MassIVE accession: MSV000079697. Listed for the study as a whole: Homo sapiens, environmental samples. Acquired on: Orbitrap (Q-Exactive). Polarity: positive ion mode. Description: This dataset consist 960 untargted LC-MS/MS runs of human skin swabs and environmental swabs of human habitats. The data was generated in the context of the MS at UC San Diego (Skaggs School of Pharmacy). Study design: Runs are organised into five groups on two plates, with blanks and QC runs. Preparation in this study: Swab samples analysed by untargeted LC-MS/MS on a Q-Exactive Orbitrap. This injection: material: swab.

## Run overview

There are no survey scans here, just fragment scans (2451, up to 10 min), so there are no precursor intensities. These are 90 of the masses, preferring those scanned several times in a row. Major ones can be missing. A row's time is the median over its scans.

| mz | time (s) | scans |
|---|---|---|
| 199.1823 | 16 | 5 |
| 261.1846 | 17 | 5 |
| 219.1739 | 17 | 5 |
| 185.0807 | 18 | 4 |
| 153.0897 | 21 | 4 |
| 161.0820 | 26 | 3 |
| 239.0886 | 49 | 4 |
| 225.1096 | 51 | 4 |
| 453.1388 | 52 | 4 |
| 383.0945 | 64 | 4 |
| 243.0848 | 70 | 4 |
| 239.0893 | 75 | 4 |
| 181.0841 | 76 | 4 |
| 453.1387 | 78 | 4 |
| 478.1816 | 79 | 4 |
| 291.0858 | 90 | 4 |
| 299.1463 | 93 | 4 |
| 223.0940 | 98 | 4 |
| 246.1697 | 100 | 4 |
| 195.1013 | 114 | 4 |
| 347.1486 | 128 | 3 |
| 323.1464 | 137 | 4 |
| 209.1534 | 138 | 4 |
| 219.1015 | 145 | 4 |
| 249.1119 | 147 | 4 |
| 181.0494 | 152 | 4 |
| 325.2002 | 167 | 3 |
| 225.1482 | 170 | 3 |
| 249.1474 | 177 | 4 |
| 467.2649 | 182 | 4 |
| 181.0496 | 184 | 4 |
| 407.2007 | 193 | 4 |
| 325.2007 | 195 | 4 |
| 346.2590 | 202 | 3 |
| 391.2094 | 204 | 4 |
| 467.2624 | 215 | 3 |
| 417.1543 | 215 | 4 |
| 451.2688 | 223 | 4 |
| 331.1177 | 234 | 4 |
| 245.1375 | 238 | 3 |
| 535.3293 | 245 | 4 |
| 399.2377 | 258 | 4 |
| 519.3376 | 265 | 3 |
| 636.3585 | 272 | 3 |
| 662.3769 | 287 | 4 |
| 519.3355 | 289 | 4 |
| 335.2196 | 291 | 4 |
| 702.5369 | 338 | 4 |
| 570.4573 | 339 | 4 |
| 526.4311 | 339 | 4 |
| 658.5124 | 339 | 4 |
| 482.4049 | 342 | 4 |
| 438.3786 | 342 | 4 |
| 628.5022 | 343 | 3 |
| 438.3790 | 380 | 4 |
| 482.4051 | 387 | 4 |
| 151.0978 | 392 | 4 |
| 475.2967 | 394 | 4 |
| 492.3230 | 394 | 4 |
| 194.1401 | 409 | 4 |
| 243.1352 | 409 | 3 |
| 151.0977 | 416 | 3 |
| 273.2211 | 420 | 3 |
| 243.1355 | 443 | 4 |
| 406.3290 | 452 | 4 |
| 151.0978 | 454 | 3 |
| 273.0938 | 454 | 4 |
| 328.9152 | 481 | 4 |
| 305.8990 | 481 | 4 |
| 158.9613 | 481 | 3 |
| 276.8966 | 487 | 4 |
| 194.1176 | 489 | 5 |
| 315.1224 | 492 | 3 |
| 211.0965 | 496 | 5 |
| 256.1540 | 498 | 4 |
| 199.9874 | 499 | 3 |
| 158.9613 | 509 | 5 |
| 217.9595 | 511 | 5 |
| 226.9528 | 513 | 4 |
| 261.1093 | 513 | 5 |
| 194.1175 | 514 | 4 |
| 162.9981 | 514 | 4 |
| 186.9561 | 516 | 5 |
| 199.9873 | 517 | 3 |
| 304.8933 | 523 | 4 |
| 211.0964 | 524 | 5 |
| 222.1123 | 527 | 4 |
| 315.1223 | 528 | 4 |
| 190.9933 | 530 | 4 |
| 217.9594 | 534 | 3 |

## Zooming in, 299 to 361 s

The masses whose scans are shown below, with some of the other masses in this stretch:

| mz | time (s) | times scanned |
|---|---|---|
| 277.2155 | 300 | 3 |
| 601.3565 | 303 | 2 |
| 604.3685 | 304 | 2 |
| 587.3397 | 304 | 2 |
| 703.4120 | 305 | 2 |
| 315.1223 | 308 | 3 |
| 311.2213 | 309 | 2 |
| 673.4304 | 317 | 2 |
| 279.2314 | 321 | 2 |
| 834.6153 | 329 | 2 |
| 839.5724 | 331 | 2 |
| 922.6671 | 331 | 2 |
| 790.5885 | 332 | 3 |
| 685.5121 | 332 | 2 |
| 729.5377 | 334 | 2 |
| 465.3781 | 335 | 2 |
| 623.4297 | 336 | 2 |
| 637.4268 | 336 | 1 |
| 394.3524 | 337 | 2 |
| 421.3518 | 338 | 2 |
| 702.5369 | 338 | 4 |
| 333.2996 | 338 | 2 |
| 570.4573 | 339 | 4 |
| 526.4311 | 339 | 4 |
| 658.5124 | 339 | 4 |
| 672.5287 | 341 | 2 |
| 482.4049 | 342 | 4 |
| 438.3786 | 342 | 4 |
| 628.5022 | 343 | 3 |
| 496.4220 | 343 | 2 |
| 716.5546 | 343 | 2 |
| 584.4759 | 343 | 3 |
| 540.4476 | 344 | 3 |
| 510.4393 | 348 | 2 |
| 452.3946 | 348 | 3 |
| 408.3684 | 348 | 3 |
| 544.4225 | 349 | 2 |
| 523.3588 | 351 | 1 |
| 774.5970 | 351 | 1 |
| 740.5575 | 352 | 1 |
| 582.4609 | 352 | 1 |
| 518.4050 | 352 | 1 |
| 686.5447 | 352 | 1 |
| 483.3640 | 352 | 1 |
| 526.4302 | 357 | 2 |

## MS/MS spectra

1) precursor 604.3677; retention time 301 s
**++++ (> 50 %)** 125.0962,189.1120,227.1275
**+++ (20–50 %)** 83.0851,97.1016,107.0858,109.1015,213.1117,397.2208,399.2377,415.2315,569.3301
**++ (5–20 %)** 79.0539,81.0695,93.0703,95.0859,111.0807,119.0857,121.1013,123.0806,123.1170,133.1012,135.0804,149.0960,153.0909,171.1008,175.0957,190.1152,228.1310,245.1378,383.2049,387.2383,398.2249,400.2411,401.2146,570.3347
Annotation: Ion C30H54NO11+, likely [M+NH4]+ of C30H50O11; structure open. Confidence 0.96.

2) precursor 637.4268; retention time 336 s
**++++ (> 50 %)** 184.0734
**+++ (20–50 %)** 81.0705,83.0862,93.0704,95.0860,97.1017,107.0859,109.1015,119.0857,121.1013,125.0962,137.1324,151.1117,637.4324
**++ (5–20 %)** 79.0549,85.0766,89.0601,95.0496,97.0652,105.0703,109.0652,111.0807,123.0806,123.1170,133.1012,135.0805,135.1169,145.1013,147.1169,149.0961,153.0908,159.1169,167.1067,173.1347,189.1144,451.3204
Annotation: Fragments with one fitting formula: 109.1015 C8H13+, 107.0859 C8H11+, 95.0860 C7H11+, 93.0704 C7H9+, 81.0705 C6H9+.

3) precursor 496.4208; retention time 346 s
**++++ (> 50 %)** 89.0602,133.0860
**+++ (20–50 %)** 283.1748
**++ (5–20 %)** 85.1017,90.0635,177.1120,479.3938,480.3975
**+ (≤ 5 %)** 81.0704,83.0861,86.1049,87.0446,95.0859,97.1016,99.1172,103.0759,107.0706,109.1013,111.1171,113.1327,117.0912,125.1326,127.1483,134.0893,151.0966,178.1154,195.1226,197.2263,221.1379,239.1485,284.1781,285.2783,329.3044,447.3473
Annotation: Neutral losses: NH3 to 479.3938. Assigned ions: 479.3938 C26H55O7+, 283.1748 C12H27O7+, 85.1017 C6H13+. Ion C26H58NO7+, likely [M+NH4]+ of C26H54O7; structure open. Confidence 0.88.

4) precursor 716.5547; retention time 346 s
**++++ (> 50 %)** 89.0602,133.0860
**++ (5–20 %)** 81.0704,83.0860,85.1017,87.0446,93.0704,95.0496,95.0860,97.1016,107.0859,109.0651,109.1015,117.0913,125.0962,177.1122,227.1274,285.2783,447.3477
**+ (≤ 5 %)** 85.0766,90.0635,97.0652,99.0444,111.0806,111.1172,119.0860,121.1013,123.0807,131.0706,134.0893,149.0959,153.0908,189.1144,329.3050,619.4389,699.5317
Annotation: Fragment formulas: 177.1122 C8H17O4+, 117.0913 C6H13O2+, 97.1016 C7H13+, 89.0602 C4H9O2+, 87.0446 C4H7O2+, 85.1017 C6H13+. Tentatively CCCCCCCCCCCCCCOCCOCCOCCOCCOCCOCCOCCOCCOCCOCCOCCO or a related isomer (C36H74O12, [M+NH4]+). Confidence 0.65.

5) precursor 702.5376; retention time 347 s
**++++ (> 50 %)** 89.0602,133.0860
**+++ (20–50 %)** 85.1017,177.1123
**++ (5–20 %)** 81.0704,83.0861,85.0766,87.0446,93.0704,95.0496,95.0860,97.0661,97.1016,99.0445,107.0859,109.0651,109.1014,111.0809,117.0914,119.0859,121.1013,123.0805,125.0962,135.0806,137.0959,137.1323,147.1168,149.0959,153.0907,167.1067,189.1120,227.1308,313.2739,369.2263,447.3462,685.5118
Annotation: Best ion formula, uncertain: C35H76NO12+. A better scan would help confirm this. Confidence 0.71.

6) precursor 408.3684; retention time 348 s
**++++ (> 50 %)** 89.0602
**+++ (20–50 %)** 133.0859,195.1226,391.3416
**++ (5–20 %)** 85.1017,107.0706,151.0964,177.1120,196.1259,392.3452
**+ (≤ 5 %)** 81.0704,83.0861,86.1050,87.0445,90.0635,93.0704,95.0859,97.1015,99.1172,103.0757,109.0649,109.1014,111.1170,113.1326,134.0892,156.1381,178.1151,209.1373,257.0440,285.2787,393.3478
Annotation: Neutral losses: NH3 to 391.3416. Tentatively 2-[2-[2-(2-tetradecoxyethoxy)ethoxy]ethoxy]ethanol, CCCCCCCCCCCCCCOCCOCCOCCOCCO or a related isomer (C22H46O5, [M+NH4]+). Confidence 0.69.

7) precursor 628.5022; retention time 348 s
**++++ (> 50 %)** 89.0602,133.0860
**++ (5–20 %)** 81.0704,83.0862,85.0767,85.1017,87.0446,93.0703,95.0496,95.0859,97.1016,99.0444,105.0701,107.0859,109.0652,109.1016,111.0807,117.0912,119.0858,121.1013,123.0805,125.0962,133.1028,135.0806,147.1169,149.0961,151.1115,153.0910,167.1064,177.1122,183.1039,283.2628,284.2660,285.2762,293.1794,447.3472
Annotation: Ion C32H70NO10+, likely [M+NH4]+ of C32H66O10; structure open. A better scan would help confirm this. Confidence 0.74.

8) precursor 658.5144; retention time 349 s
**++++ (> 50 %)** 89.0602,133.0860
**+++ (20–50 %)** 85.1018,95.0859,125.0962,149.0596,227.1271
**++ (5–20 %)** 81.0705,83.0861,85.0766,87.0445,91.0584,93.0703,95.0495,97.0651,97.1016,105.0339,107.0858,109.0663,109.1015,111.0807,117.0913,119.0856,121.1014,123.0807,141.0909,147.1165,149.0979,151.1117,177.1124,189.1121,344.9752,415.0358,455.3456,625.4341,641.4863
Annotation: Fragments with one fitting formula: 97.1016 C7H13+, 95.0859 C7H11+, 89.0602 C4H9O2+, 85.1018 C6H13+, 81.0705 C6H9+. Possible markers: 89.0602 (polyethylene glycol unit).

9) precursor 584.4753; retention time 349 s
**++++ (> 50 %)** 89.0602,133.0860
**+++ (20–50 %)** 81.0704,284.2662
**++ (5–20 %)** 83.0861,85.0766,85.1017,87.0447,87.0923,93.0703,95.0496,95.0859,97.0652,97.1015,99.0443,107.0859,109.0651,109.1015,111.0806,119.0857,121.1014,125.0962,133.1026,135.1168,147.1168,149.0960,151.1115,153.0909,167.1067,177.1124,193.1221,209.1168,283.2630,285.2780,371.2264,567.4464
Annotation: Ion C30H66NO9+, likely [M+NH4]+ of C30H62O9; structure open. A better scan would help confirm this. Confidence 0.83.

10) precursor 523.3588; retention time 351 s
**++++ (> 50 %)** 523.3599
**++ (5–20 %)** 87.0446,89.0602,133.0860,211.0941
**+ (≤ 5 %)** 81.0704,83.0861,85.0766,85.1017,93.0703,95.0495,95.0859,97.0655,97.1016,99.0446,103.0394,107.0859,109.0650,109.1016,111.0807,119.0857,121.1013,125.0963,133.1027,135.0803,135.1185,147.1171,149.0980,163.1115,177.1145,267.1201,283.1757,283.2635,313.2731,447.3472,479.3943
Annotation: Best ion formula, uncertain: C28H52NaO7+.

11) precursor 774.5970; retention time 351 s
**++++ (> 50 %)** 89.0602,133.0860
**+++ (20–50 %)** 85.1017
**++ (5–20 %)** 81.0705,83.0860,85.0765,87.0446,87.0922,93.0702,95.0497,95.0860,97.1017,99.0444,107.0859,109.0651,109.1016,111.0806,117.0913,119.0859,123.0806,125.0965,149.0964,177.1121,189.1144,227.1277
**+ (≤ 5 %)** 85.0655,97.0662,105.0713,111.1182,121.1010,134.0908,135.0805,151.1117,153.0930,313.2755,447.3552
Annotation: Best ion formula, uncertain: C39H84NO13+. A better scan would help confirm this. Confidence 0.71.

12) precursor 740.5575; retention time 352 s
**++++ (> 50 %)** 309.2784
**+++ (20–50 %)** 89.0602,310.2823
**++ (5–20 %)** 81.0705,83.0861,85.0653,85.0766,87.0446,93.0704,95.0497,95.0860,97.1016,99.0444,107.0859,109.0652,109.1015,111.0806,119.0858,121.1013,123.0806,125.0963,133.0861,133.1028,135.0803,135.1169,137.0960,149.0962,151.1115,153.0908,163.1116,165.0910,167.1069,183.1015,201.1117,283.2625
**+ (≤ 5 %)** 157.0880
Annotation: Fragments with one fitting formula: 95.0860 C7H11+, 93.0704 C7H9+, 89.0602 C4H9O2+, 85.0766 C4H9N2+, 81.0705 C6H9+. Possible markers: 89.0602 (polyethylene glycol unit).

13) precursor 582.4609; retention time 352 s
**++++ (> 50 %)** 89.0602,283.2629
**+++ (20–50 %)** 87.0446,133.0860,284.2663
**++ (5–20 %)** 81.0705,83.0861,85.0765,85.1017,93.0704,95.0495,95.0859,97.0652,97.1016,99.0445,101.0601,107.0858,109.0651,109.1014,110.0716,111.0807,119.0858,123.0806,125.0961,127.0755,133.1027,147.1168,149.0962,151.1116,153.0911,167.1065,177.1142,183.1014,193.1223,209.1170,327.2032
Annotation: Fragments with one fitting formula: 89.0602 C4H9O2+, 87.0446 C4H7O2+, 85.1017 C6H13+, 85.0765 C4H9N2+, 81.0705 C6H9+. Possible markers: 89.0602 (polyethylene glycol unit).

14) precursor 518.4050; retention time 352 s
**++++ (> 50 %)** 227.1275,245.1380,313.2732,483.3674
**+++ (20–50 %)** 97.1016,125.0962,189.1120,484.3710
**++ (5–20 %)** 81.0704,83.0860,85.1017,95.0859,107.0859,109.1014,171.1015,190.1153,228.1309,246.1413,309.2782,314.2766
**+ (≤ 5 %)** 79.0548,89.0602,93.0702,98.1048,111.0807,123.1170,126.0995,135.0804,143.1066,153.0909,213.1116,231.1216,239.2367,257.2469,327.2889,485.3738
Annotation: Neutral losses: H2O + NH3 to 483.3674. Best ion formula, uncertain: C28H56NO7+.

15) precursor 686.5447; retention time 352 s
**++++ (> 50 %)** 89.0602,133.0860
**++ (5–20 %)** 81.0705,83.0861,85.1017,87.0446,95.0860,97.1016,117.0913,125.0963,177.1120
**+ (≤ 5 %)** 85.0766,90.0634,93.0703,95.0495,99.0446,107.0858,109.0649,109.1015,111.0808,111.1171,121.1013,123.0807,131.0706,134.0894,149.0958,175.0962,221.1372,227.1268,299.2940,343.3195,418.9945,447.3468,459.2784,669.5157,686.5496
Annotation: Tentatively CCCCCCCCCCCCCCCOCCOCCOCCOCCOCCOCCOCCOCCOCCOCCO or a related isomer (C35H72O11, [M+NH4]+). Confidence 0.51. Class: Organooxygen compounds. A better scan would help confirm this.

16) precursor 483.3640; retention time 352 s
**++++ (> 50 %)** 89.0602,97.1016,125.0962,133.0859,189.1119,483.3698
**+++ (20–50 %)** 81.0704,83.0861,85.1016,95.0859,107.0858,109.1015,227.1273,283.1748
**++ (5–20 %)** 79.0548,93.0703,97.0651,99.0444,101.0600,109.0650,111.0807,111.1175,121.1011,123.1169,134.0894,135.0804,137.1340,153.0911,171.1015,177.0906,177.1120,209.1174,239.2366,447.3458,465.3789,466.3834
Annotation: Fragments with one fitting formula: 97.1016 C7H13+, 95.0859 C7H11+, 89.0602 C4H9O2+, 83.0861 C6H11+, 81.0704 C6H9+. Possible markers: 89.0602 (polyethylene glycol unit).

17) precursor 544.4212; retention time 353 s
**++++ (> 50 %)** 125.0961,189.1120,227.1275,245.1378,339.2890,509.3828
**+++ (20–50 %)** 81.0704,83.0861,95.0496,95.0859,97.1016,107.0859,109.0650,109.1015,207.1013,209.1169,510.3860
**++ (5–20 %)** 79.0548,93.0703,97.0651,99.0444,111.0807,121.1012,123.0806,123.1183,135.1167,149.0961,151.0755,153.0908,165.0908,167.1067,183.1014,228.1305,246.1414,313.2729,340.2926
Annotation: Best ion formula, uncertain: C30H58NO7+.

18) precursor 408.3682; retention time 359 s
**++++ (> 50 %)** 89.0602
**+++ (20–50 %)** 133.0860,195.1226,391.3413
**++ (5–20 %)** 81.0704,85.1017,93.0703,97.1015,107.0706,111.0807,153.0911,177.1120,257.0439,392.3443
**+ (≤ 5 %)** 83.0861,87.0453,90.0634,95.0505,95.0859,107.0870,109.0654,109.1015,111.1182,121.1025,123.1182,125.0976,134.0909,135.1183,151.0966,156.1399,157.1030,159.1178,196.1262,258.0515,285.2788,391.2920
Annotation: Neutral losses: NH3 to 391.3413. Assigned ions: 391.3413 C22H47O5+, 195.1226 C8H19O5+, 111.0807 C7H11O+, 85.1017 C6H13+. Tentatively 2-[2-[2-(2-tetradecoxyethoxy)ethoxy]ethoxy]ethanol, CCCCCCCCCCCCCCOCCOCCOCCOCCO or a related isomer (C22H46O5, [M+NH4]+). Confidence 0.68. Class: Organooxygen compounds.

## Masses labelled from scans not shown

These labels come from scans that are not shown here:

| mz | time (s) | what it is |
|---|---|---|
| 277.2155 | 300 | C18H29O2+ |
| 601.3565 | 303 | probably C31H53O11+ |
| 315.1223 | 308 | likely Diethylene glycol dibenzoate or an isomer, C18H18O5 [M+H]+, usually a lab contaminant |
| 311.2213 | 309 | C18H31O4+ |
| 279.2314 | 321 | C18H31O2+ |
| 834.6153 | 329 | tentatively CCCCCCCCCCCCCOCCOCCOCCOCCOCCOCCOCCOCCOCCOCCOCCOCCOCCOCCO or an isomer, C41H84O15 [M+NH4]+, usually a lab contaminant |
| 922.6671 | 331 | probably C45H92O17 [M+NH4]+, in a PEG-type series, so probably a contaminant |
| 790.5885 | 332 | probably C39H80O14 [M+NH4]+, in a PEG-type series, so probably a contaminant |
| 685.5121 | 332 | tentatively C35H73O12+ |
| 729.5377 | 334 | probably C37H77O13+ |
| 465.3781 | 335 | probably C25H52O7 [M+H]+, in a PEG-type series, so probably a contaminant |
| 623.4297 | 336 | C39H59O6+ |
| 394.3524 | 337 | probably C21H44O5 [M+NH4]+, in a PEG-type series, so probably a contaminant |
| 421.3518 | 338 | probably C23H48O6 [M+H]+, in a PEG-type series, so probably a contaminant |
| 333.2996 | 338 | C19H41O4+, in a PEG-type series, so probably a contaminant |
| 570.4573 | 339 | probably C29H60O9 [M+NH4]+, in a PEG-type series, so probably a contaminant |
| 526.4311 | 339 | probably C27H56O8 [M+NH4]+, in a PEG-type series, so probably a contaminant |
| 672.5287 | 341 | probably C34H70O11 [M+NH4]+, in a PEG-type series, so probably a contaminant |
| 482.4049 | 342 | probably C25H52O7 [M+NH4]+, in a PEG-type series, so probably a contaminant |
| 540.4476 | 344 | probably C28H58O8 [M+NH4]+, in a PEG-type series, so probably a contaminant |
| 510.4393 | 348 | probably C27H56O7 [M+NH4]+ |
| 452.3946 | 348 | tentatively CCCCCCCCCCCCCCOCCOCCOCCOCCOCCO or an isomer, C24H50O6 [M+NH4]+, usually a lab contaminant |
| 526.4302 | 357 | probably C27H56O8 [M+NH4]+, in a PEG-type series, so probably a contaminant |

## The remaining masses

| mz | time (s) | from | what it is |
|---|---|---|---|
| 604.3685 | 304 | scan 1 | probably C30H50O11 [M+NH4]+ |
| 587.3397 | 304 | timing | probably [M+H]+ of the molecule that gives 604.3685 (C30H50O11) |
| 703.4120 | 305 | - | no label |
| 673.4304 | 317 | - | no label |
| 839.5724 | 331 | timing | probably [M+Na]+ of the molecule that gives 834.6153 (C41H84O15), usually a lab contaminant |
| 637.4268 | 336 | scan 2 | no label |
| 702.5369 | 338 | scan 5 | tentatively C35H76NO12+, in a PEG-type series, so probably a contaminant |
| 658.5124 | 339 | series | probably a PEG-type polymer or detergent, one of a series 44.026 Da apart in neutral mass |
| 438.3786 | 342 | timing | probably [M+NH4]+ of the molecule that gives 421.3518 (C23H48O6), in a PEG-type series, so probably a contaminant |
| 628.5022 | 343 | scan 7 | probably C32H66O10 [M+NH4]+, in a PEG-type series, so probably a contaminant |
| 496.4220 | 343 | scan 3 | probably C26H54O7 [M+NH4]+, in a PEG-type series, so probably a contaminant |
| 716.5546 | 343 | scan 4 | tentatively CCCCCCCCCCCCCCOCCOCCOCCOCCOCCOCCOCCOCCOCCOCCOCCO or an isomer, C36H74O12 [M+NH4]+, usually a lab contaminant |
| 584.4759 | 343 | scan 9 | probably C30H62O9 [M+NH4]+, in a PEG-type series, so probably a contaminant |
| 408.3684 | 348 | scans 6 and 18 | tentatively 2-[2-[2-(2-tetradecoxyethoxy)ethoxy]ethoxy]ethanol or an isomer, C22H46O5 [M+NH4]+, usually a lab contaminant |
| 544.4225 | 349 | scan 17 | tentatively C30H58NO7+ |
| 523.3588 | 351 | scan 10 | tentatively C28H52NaO7+ |
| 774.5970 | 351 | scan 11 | tentatively C39H84NO13+ |
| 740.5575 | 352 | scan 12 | no label |
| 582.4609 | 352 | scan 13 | no label |
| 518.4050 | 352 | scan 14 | tentatively C28H56NO7+ |
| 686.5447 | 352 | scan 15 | tentatively CCCCCCCCCCCCCCCOCCOCCOCCOCCOCCOCCOCCOCCOCCOCCO or an isomer, C35H72O11 [M+NH4]+, usually a lab contaminant |
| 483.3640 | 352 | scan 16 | no label |

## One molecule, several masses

- At 304 s, 2 masses probably come from one molecule, C30H50O11: 604.3685 [M+NH4]+ and 587.3397 [M+H]+.
- At 329 s, 2 masses probably come from one molecule, tentatively CCCCCCCCCCCCCOCCOCCOCCOCCOCCOCCOCCOCCOCCOCCOCCOCCOCCOCCO or an isomer (C41H84O15), usually a lab contaminant: 834.6153 [M+NH4]+ and 839.5724 [M+Na]+.
- At 338 s, 2 masses probably come from one molecule, C23H48O6, in a PEG-type series, so probably a contaminant: 421.3518 [M+H]+ and 438.3786 [M+NH4]+.